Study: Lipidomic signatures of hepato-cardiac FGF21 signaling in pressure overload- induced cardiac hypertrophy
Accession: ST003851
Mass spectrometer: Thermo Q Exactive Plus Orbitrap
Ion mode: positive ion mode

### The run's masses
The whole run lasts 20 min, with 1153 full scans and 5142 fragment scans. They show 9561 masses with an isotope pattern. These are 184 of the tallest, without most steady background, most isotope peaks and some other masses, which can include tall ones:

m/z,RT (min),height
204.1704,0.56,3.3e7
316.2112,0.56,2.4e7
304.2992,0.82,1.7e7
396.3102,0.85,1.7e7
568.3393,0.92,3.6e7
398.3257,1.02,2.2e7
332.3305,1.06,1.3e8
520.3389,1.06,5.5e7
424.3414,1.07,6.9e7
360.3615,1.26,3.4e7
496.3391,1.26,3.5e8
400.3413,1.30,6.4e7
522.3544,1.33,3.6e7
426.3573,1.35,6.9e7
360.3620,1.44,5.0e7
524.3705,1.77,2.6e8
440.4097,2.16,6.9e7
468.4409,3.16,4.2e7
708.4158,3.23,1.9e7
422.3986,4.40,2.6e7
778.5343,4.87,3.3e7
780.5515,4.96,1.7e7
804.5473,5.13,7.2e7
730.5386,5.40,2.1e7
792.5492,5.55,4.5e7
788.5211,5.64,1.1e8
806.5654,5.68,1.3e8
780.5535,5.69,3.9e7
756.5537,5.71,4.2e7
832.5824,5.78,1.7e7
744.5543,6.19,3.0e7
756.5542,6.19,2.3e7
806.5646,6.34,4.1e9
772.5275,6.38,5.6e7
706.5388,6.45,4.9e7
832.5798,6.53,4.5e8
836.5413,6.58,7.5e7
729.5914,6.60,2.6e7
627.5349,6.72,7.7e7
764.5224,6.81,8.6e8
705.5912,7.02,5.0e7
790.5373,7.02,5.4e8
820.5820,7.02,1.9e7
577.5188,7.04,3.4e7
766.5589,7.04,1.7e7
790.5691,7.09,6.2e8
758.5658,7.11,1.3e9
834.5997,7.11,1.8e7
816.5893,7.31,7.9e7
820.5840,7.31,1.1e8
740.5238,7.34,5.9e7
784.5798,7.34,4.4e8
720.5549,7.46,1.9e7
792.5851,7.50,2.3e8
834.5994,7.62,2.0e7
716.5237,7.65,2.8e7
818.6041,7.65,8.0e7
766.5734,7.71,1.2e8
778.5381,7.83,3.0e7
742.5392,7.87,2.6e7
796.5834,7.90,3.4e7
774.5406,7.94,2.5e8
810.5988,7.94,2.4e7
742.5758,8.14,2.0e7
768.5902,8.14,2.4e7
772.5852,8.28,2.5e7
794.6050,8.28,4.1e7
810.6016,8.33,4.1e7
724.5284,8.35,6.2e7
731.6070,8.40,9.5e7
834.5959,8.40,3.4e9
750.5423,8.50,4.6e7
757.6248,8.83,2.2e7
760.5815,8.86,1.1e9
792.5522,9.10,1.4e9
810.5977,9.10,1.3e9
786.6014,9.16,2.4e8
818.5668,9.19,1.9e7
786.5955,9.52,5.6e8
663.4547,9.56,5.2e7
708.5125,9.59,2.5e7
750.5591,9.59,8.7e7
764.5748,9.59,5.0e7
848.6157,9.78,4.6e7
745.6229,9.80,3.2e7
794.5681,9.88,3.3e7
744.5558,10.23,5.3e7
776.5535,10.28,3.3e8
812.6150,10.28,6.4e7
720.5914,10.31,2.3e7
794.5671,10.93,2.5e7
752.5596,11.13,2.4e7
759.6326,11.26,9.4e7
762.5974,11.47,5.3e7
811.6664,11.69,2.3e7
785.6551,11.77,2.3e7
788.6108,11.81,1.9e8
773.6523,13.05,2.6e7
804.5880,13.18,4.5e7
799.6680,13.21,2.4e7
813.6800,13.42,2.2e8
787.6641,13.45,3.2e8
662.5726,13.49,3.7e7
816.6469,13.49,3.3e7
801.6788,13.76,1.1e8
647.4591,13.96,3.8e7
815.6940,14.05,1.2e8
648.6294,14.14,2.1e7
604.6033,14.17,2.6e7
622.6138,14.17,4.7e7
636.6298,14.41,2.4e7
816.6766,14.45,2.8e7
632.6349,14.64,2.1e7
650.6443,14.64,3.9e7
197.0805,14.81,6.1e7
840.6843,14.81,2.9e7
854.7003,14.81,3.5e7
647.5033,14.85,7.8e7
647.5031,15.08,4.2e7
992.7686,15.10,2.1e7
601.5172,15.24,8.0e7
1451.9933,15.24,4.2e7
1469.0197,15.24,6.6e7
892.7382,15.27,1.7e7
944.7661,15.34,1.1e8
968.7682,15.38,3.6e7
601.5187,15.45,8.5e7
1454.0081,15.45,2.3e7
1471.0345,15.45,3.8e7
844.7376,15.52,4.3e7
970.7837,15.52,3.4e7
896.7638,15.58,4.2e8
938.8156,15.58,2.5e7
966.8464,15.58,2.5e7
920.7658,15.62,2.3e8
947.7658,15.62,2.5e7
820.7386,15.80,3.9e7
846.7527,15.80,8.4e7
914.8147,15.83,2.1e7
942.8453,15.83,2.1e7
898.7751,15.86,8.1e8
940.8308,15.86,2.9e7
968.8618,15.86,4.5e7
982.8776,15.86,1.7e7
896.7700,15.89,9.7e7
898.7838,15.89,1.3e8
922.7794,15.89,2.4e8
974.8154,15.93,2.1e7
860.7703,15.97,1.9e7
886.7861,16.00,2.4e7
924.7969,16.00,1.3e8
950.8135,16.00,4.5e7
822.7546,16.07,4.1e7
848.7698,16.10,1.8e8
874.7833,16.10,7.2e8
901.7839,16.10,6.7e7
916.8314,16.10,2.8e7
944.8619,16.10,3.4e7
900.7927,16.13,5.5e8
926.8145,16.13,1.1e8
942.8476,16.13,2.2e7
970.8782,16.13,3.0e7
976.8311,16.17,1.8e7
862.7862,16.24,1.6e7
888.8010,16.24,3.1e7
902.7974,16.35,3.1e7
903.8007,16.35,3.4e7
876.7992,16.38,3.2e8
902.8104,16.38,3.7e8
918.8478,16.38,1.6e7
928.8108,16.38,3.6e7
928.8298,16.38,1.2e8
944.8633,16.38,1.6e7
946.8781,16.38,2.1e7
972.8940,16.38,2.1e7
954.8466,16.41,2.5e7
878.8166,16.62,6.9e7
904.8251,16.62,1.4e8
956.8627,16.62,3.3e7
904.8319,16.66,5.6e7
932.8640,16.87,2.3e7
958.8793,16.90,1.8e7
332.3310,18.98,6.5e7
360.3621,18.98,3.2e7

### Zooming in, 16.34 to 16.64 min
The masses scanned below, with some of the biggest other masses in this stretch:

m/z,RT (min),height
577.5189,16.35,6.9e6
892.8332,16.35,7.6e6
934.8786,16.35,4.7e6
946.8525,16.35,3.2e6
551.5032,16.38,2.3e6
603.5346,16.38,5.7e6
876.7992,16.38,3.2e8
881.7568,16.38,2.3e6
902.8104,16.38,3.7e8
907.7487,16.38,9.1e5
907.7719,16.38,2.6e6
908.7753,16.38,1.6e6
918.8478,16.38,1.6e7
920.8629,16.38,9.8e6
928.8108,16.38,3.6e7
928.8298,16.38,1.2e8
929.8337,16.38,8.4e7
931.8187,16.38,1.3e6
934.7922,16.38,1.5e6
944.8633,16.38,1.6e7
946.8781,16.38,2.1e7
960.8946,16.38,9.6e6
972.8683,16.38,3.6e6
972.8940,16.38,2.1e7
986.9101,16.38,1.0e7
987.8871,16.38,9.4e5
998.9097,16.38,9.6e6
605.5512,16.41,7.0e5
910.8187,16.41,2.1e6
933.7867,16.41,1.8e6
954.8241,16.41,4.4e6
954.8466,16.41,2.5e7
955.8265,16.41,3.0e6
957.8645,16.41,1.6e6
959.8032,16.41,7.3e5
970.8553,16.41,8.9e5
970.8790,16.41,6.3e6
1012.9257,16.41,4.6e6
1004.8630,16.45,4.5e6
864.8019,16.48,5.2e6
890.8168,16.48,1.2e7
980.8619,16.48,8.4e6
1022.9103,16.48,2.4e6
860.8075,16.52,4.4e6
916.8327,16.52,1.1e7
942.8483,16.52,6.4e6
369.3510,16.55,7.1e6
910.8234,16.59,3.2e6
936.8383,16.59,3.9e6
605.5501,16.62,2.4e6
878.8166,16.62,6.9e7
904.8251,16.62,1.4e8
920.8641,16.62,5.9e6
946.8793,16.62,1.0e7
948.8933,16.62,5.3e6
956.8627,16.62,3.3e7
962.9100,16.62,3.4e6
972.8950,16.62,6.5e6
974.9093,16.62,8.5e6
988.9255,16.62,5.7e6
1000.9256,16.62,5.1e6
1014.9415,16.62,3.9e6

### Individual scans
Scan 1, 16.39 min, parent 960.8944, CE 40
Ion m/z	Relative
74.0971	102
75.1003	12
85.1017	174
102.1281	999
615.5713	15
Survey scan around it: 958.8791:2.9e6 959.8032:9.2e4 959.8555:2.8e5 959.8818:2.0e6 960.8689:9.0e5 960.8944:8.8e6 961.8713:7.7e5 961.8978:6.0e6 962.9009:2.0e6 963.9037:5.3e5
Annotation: Ion formula probably C61H118NO6+. (p = 0.59).
Peaks: m/z 85.1017 C6H13+

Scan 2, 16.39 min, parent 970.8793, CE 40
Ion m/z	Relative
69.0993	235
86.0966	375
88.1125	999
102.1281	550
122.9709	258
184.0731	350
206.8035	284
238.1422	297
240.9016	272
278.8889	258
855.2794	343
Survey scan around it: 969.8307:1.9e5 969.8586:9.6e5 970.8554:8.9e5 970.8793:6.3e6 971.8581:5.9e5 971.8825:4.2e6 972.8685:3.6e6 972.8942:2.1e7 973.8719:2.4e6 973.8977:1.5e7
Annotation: By mass alone: 102.1281 C6H16N+, 88.1125 C5H14N+, 86.0966 C5H12N+.

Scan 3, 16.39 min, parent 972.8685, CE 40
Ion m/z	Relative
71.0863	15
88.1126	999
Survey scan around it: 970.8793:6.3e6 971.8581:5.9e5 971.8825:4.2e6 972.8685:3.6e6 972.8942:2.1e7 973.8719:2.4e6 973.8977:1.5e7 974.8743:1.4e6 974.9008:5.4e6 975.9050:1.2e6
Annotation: Ion formula probably C62H116NO6+. What was isolated is the M+2 isotope of that ion. (p = 0.71) The spectrum may be mixed.

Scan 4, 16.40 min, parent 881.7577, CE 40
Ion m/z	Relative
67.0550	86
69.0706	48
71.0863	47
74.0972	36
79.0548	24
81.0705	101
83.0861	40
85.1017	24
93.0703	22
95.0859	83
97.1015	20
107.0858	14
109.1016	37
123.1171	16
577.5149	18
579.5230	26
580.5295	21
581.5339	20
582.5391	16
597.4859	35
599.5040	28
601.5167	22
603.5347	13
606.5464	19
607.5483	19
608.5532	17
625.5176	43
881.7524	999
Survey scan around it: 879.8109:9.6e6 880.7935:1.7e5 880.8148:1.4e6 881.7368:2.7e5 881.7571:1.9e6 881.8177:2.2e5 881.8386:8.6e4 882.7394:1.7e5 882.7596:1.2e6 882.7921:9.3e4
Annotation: By mass alone: 123.1171 C9H15+, 109.1016 C8H13+, 107.0858 C8H11+, 97.1015 C7H13+, 95.0859 C7H11+, 93.0703 C7H9+, 85.1017 C6H13+, 83.0861 C6H11+, 81.0705 C6H9+, 79.0548 C6H7+, 74.0972 C4H12N+, 71.0863 C5H11+, 69.0706 C5H9+, 67.0550 C5H7+.

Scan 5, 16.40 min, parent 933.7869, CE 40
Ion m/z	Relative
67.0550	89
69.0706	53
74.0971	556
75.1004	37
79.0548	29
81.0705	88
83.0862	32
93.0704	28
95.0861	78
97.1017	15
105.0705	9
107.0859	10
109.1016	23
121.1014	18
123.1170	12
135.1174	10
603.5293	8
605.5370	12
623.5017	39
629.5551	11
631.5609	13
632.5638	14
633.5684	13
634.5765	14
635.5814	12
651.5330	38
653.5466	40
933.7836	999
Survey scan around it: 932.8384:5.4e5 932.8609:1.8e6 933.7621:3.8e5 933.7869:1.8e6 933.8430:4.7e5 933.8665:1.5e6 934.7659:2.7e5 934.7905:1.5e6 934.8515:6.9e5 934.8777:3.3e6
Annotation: By mass alone: 95.0861 C7H11+, 93.0704 C7H9+, 83.0862 C6H11+, 81.0705 C6H9+, 79.0548 C6H7+, 74.0971 C4H12N+, 69.0706 C5H9+, 67.0550 C5H7+. The spectrum may be mixed.

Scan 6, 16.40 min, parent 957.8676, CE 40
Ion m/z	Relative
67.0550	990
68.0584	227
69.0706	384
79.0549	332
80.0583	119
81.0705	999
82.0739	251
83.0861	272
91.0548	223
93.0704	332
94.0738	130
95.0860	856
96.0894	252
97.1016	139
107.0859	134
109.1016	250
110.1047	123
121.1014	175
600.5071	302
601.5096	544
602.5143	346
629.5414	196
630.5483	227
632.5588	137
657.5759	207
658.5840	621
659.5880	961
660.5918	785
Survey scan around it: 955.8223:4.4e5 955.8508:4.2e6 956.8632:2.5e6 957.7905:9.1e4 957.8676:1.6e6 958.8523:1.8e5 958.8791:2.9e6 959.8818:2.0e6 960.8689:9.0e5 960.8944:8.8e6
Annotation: Ion formula probably C61H114NO6+. (p = 0.84) Class: Glycerolipids. What was isolated is the M+1 isotope of that ion.

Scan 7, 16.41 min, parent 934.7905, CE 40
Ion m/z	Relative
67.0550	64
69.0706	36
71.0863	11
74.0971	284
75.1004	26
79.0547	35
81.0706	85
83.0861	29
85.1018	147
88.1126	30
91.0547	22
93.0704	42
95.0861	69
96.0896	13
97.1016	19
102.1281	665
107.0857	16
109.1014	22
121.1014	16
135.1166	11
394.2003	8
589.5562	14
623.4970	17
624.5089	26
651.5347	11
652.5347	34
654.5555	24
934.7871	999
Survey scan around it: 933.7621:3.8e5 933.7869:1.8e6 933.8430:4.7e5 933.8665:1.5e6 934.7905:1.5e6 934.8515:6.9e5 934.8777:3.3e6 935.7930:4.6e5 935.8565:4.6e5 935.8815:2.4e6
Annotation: Ion formula probably C59H106NaO6+. What was isolated is the M+1 isotope of that ion. The spectrum may be mixed.

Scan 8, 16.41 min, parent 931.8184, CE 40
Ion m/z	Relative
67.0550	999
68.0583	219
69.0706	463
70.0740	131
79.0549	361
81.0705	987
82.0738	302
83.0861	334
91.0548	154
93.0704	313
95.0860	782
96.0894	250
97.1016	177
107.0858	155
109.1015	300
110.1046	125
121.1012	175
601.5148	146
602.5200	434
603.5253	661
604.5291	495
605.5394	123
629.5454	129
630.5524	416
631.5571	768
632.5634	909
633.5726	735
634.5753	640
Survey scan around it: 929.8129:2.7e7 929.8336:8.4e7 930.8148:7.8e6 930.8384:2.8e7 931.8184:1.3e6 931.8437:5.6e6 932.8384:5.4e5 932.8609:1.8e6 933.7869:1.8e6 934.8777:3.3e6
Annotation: By mass alone: 121.1012 C9H13+, 109.1015 C8H13+, 107.0858 C8H11+, 97.1016 C7H13+, 95.0860 C7H11+, 93.0704 C7H9+, 91.0548 C7H7+, 83.0861 C6H11+, 81.0705 C6H9+, 79.0549 C6H7+, 69.0706 C5H9+, 67.0550 C5H7+. The spectrum may be mixed.

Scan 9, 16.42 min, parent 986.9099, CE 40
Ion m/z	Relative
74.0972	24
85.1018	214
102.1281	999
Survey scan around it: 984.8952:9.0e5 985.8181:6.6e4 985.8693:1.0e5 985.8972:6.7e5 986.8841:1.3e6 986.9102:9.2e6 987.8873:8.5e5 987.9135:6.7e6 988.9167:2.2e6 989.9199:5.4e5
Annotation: Ion formula probably C63H120NO6+. (p = 0.88). Class: Glycerolipids.
Peaks: m/z 85.1018 C6H13+

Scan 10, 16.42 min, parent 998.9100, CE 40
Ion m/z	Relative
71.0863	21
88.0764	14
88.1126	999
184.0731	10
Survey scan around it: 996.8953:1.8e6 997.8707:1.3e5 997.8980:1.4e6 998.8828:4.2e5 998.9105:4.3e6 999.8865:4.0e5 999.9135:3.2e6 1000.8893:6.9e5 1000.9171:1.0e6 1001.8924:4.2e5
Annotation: Ion formula probably C64H120NO6+. (p = 0.72)

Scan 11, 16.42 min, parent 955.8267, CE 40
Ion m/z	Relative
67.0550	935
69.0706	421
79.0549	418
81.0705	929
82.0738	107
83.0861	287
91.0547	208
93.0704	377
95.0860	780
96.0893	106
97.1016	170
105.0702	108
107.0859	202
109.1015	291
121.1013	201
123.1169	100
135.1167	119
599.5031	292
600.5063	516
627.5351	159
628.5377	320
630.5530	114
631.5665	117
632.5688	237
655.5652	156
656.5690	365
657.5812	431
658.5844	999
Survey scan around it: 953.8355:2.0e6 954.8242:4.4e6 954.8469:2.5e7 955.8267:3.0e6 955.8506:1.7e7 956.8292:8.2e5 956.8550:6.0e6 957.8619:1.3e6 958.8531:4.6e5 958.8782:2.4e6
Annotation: By mass alone: 135.1167 C10H15+, 123.1169 C9H15+, 121.1013 C9H13+, 109.1015 C8H13+, 107.0859 C8H11+, 105.0702 C8H9+, 97.1016 C7H13+, 95.0860 C7H11+, 93.0704 C7H9+, 91.0547 C7H7+, 83.0861 C6H11+, 81.0705 C6H9+, 79.0549 C6H7+, 69.0706 C5H9+, 67.0550 C5H7+. The spectrum may be mixed.

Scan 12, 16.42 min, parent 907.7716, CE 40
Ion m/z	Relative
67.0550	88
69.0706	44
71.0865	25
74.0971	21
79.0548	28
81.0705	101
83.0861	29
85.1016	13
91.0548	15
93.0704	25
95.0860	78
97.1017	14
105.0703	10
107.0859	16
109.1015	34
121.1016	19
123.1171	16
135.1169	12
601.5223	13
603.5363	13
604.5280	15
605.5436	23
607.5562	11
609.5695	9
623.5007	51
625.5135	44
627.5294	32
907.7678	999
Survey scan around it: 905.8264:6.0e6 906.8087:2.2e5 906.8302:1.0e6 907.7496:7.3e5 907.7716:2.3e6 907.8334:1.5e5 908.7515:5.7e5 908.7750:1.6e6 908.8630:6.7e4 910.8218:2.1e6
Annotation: By mass alone: 135.1169 C10H15+, 123.1171 C9H15+, 121.1016 C9H13+, 109.1015 C8H13+, 107.0859 C8H11+, 105.0703 C8H9+, 97.1017 C7H13+, 95.0860 C7H11+, 93.0704 C7H9+, 91.0548 C7H7+, 85.1016 C6H13+, 83.0861 C6H11+, 81.0705 C6H9+, 79.0548 C6H7+, 74.0971 C4H12N+, 71.0865 C5H11+, 69.0706 C5H9+, 67.0550 C5H7+.

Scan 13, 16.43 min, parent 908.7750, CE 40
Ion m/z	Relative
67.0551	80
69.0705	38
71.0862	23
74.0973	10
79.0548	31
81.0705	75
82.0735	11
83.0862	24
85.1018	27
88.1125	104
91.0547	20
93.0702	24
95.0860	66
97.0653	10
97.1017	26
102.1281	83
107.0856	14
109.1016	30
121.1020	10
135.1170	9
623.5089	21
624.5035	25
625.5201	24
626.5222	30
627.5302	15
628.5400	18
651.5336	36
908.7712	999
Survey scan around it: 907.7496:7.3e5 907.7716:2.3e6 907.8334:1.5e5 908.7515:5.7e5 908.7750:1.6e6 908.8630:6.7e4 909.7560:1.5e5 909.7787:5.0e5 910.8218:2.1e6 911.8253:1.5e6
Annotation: Ion formula C57H104NaO6+; adduct and structure open. (p = 0.96) Class: Glycerolipids. What was isolated is the M+1 isotope of that ion.

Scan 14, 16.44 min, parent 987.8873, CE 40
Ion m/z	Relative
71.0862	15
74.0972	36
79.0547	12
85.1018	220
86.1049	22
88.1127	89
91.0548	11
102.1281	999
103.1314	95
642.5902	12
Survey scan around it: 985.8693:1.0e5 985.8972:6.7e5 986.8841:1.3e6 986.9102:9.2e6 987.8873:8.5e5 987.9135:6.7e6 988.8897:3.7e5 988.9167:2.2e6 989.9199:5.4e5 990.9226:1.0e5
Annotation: By mass alone: 102.1281 C6H16N+, 88.1127 C5H14N+, 85.1018 C6H13+. The spectrum may be mixed.

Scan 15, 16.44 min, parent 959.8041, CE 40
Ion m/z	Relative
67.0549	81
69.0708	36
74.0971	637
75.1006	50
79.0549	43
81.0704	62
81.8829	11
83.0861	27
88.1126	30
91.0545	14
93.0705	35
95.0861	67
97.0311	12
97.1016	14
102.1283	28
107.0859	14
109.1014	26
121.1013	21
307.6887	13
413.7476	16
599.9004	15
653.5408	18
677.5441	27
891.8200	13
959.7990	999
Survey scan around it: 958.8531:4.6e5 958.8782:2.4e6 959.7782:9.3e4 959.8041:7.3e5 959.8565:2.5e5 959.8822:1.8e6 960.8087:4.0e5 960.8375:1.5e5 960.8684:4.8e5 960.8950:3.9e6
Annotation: By mass alone: 95.0861 C7H11+, 93.0705 C7H9+, 81.0704 C6H9+, 79.0549 C6H7+, 74.0971 C4H12N+, 69.0708 C5H9+, 67.0549 C5H7+. The spectrum may be mixed.

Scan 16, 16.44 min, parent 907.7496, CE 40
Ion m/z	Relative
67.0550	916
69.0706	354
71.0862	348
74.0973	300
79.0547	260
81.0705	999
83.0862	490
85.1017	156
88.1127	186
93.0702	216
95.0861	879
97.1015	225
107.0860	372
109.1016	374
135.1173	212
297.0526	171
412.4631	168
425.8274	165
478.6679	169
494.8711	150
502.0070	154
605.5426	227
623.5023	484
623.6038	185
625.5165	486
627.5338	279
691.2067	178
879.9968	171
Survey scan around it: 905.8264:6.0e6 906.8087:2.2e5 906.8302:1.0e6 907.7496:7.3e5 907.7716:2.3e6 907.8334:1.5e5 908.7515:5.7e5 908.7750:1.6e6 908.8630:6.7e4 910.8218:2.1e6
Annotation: Ion formula probably C57H104KO5+. The spectrum may be mixed.
Peaks: m/z 67.0550 C5H7+ | m/z 69.0706 C5H9+ | m/z 71.0862 C5H11+ | m/z 79.0547 C6H7+ | m/z 81.0705 C6H9+ | m/z 83.0862 C6H11+ | m/z 85.1017 C6H13+ | m/z 93.0702 C7H9+ | m/z 95.0861 C7H11+ | m/z 97.1015 C7H13+ | m/z 107.0860 C8H11+ | m/z 109.1016 C8H13+ | m/z 135.1173 C10H15+ | m/z 605.5426 C41H74K+ | m/z 623.5023 C36H72KO5+ | m/z 625.5165 C36H74KO5+ | m/z 627.5338 C41H71O4+

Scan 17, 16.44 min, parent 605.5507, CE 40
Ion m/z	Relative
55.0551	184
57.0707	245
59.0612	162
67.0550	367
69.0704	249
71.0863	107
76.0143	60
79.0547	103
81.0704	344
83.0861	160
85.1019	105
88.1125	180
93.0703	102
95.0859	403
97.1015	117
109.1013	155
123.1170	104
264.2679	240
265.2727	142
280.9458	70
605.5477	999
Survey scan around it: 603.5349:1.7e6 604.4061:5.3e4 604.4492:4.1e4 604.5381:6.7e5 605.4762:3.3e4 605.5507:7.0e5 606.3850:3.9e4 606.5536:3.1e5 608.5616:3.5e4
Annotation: By mass alone: 123.1170 C9H15+, 109.1013 C8H13+, 97.1015 C7H13+, 95.0859 C7H11+, 93.0703 C7H9+, 88.1125 C5H14N+, 85.1019 C6H13+, 83.0861 C6H11+, 81.0704 C6H9+, 79.0547 C6H7+, 71.0863 C5H11+, 69.0704 C5H9+, 67.0550 C5H7+, 59.0612 C2H7N2+, 57.0707 C4H9+, 55.0551 C4H7+.

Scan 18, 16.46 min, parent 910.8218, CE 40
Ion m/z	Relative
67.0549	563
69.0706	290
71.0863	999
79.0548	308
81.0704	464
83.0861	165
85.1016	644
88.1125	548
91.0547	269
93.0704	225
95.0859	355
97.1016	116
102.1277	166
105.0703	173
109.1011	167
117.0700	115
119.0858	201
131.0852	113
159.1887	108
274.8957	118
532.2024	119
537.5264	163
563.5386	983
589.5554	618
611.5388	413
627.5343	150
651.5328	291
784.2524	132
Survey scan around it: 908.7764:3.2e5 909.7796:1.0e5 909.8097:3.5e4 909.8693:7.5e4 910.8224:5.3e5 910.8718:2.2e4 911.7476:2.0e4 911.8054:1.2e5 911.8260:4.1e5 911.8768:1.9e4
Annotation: Ion formula C59H108NO5+; adduct and structure open. Another ion of the same compound would help confirm this. (p = 0.96).
Peaks: m/z 67.0549 C5H7+ | m/z 69.0706 C5H9+ | m/z 71.0863 C5H11+ | m/z 79.0548 C6H7+ | m/z 81.0704 C6H9+ | m/z 83.0861 C6H11+ | m/z 85.1016 C6H13+ | m/z 88.1125 C5H14N+ | m/z 91.0547 C7H7+ | m/z 93.0704 C7H9+ | m/z 95.0859 C7H11+ | m/z 97.1016 C7H13+ | m/z 102.1277 C6H16N+ | m/z 105.0703 C8H9+ | m/z 109.1011 C8H13+ | m/z 117.0700 C9H9+ | m/z 119.0858 C9H11+ | m/z 131.0852 C10H11+ | m/z 537.5264 C35H69O3+ | m/z 563.5386 C37H71O3+ | m/z 589.5554 C39H73O3+ | m/z 611.5388 C41H71O3+ | m/z 627.5343 C41H71O4+

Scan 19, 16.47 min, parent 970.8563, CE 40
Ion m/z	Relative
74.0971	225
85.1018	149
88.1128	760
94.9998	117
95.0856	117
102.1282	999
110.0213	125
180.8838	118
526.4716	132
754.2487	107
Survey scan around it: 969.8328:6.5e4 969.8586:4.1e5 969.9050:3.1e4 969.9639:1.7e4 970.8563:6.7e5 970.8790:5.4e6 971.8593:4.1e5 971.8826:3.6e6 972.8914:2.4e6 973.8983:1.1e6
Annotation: By mass alone: 102.1282 C6H16N+, 95.0856 C7H11+, 88.1128 C5H14N+, 85.1018 C6H13+, 74.0971 C4H12N+. The spectrum may be mixed.

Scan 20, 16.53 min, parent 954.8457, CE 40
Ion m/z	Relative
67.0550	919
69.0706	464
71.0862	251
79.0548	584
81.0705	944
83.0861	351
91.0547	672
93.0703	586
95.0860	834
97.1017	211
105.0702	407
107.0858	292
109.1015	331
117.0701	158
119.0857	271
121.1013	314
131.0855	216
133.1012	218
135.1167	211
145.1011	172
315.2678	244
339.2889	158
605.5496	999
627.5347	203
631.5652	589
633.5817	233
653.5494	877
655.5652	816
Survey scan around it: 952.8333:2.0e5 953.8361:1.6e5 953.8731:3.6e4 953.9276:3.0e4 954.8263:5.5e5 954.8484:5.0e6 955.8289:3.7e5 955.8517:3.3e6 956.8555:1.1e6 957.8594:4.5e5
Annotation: Ion formula probably C61H110NO6+.

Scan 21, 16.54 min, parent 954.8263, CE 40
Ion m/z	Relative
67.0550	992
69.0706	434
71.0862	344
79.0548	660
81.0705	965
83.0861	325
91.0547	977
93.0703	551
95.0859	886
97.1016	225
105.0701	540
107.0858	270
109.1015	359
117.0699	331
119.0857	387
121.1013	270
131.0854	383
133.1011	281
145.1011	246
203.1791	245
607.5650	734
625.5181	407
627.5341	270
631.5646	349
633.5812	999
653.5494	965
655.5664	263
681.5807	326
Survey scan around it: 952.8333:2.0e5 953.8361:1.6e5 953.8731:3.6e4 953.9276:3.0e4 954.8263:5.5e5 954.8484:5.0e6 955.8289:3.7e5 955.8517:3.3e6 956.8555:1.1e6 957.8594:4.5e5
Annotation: By mass alone: 145.1011 C11H13+, 133.1011 C10H13+, 131.0854 C10H11+, 121.1013 C9H13+, 119.0857 C9H11+, 117.0699 C9H9+, 109.1015 C8H13+, 107.0858 C8H11+, 105.0701 C8H9+, 97.1016 C7H13+, 95.0859 C7H11+, 93.0703 C7H9+, 91.0547 C7H7+, 83.0861 C6H11+, 81.0705 C6H9+, 79.0548 C6H7+, 71.0862 C5H11+, 69.0706 C5H9+, 67.0550 C5H7+. The spectrum may be mixed.

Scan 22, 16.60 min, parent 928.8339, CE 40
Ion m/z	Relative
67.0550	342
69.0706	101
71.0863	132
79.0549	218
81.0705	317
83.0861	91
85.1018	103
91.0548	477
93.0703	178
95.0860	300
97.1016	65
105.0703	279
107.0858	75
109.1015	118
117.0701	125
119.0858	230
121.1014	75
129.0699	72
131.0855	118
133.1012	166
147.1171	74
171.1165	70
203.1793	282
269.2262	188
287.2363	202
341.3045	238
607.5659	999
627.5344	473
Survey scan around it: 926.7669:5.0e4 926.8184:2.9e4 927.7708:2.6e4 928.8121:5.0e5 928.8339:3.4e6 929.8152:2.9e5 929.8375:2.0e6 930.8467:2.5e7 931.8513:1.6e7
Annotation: [M+NH4]+ of TG 56:4, C59H106O6 (rule-based lipid annotation).
Peaks: m/z 67.0550 C5H7+ | m/z 69.0706 C5H9+ | m/z 71.0863 C5H11+ | m/z 79.0549 C6H7+ | m/z 81.0705 C6H9+ | m/z 83.0861 C6H11+ | m/z 85.1018 C6H13+ | m/z 91.0548 C7H7+ | m/z 93.0703 C7H9+ | m/z 95.0860 C7H11+ | m/z 97.1016 C7H13+ | m/z 105.0703 C8H9+ | m/z 107.0858 C8H11+ | m/z 109.1015 C8H13+ | m/z 117.0701 C9H9+ | m/z 119.0858 C9H11+ | m/z 121.1014 C9H13+ | m/z 129.0699 C10H9+ | m/z 131.0855 C10H11+ | m/z 133.1012 C10H13+ | m/z 147.1171 C11H15+ | m/z 171.1165 C13H15+ | m/z 203.1793 C15H23+ | m/z 269.2262 C20H29+ | m/z 287.2363 C20H31O+ | m/z 341.3045 C21H41O3+ | m/z 607.5659 C39H75O4+ | m/z 627.5344 C41H71O4+

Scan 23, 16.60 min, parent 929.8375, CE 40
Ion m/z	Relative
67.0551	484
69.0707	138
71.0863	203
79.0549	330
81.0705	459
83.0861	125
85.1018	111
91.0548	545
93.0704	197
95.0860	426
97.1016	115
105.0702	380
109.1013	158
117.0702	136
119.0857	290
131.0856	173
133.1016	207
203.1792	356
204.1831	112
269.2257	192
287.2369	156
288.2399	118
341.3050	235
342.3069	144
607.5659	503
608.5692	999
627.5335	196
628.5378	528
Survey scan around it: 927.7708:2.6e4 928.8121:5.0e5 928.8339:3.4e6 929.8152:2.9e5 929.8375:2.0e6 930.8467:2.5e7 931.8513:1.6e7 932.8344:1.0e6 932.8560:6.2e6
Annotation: Ion formula C59H110NO6+; adduct and structure open. (p = 0.97) Class: Glycerolipids. What was isolated is the M+1 isotope of that ion.

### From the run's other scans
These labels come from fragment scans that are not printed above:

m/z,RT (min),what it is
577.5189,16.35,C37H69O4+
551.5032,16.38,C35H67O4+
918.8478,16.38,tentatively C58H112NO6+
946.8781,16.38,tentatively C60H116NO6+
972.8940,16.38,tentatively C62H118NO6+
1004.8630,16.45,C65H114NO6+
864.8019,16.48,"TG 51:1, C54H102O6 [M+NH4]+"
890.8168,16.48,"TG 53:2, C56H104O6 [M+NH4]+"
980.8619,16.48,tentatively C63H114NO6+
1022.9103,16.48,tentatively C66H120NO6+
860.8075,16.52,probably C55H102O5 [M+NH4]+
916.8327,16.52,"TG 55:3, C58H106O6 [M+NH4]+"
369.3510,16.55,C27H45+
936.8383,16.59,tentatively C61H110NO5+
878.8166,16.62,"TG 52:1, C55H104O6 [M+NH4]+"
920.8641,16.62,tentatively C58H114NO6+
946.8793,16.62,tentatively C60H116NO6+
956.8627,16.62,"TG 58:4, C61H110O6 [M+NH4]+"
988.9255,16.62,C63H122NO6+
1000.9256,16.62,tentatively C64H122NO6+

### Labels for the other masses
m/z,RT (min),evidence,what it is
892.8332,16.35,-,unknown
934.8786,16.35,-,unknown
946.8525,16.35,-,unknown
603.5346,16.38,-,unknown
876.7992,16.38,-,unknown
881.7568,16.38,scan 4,unknown
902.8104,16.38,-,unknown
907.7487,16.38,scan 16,tentatively C57H104KO5+ (the spectrum may be mixed)
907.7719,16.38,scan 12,unknown
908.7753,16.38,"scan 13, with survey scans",probably an isotope peak of 907.7719
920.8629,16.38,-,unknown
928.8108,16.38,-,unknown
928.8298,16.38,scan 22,"TG 56:4, C59H106O6 [M+NH4]+"
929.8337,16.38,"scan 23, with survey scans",probably an isotope peak of 928.8298
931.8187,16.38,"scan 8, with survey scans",probably an isotope peak of 928.8108
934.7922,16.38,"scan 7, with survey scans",probably an isotope peak of 933.7867
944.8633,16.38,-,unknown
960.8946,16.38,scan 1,tentatively C61H118NO6+
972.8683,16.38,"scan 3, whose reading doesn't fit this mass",unknown
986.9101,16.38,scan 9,tentatively C63H120NO6+
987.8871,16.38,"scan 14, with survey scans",probably an isotope peak of 986.8835
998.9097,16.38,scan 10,tentatively C64H120NO6+
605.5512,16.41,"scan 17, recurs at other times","unknown (perhaps background, or a peak's tail)"
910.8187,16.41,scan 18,probably C59H108NO5+
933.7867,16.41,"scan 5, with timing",probably [M+Na]+ of the molecule that gives 928.8298 (TG 56:4)
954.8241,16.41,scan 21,unknown
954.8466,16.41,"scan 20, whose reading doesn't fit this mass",unknown
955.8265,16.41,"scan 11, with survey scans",probably an isotope peak of 954.8241
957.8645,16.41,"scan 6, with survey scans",probably an isotope peak of 954.8466
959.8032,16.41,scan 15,unknown
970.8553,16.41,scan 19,unknown
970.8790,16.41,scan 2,unknown
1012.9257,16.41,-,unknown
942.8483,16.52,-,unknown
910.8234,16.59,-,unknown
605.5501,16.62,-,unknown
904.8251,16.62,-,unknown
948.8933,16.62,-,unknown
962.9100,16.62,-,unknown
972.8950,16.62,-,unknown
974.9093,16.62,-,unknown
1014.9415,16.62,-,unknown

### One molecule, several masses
- At 16.38 min, 2 masses probably come from one molecule, TG 56:4 (C59H106O6): 928.8298 [M+NH4]+ and 933.7867 [M+Na]+.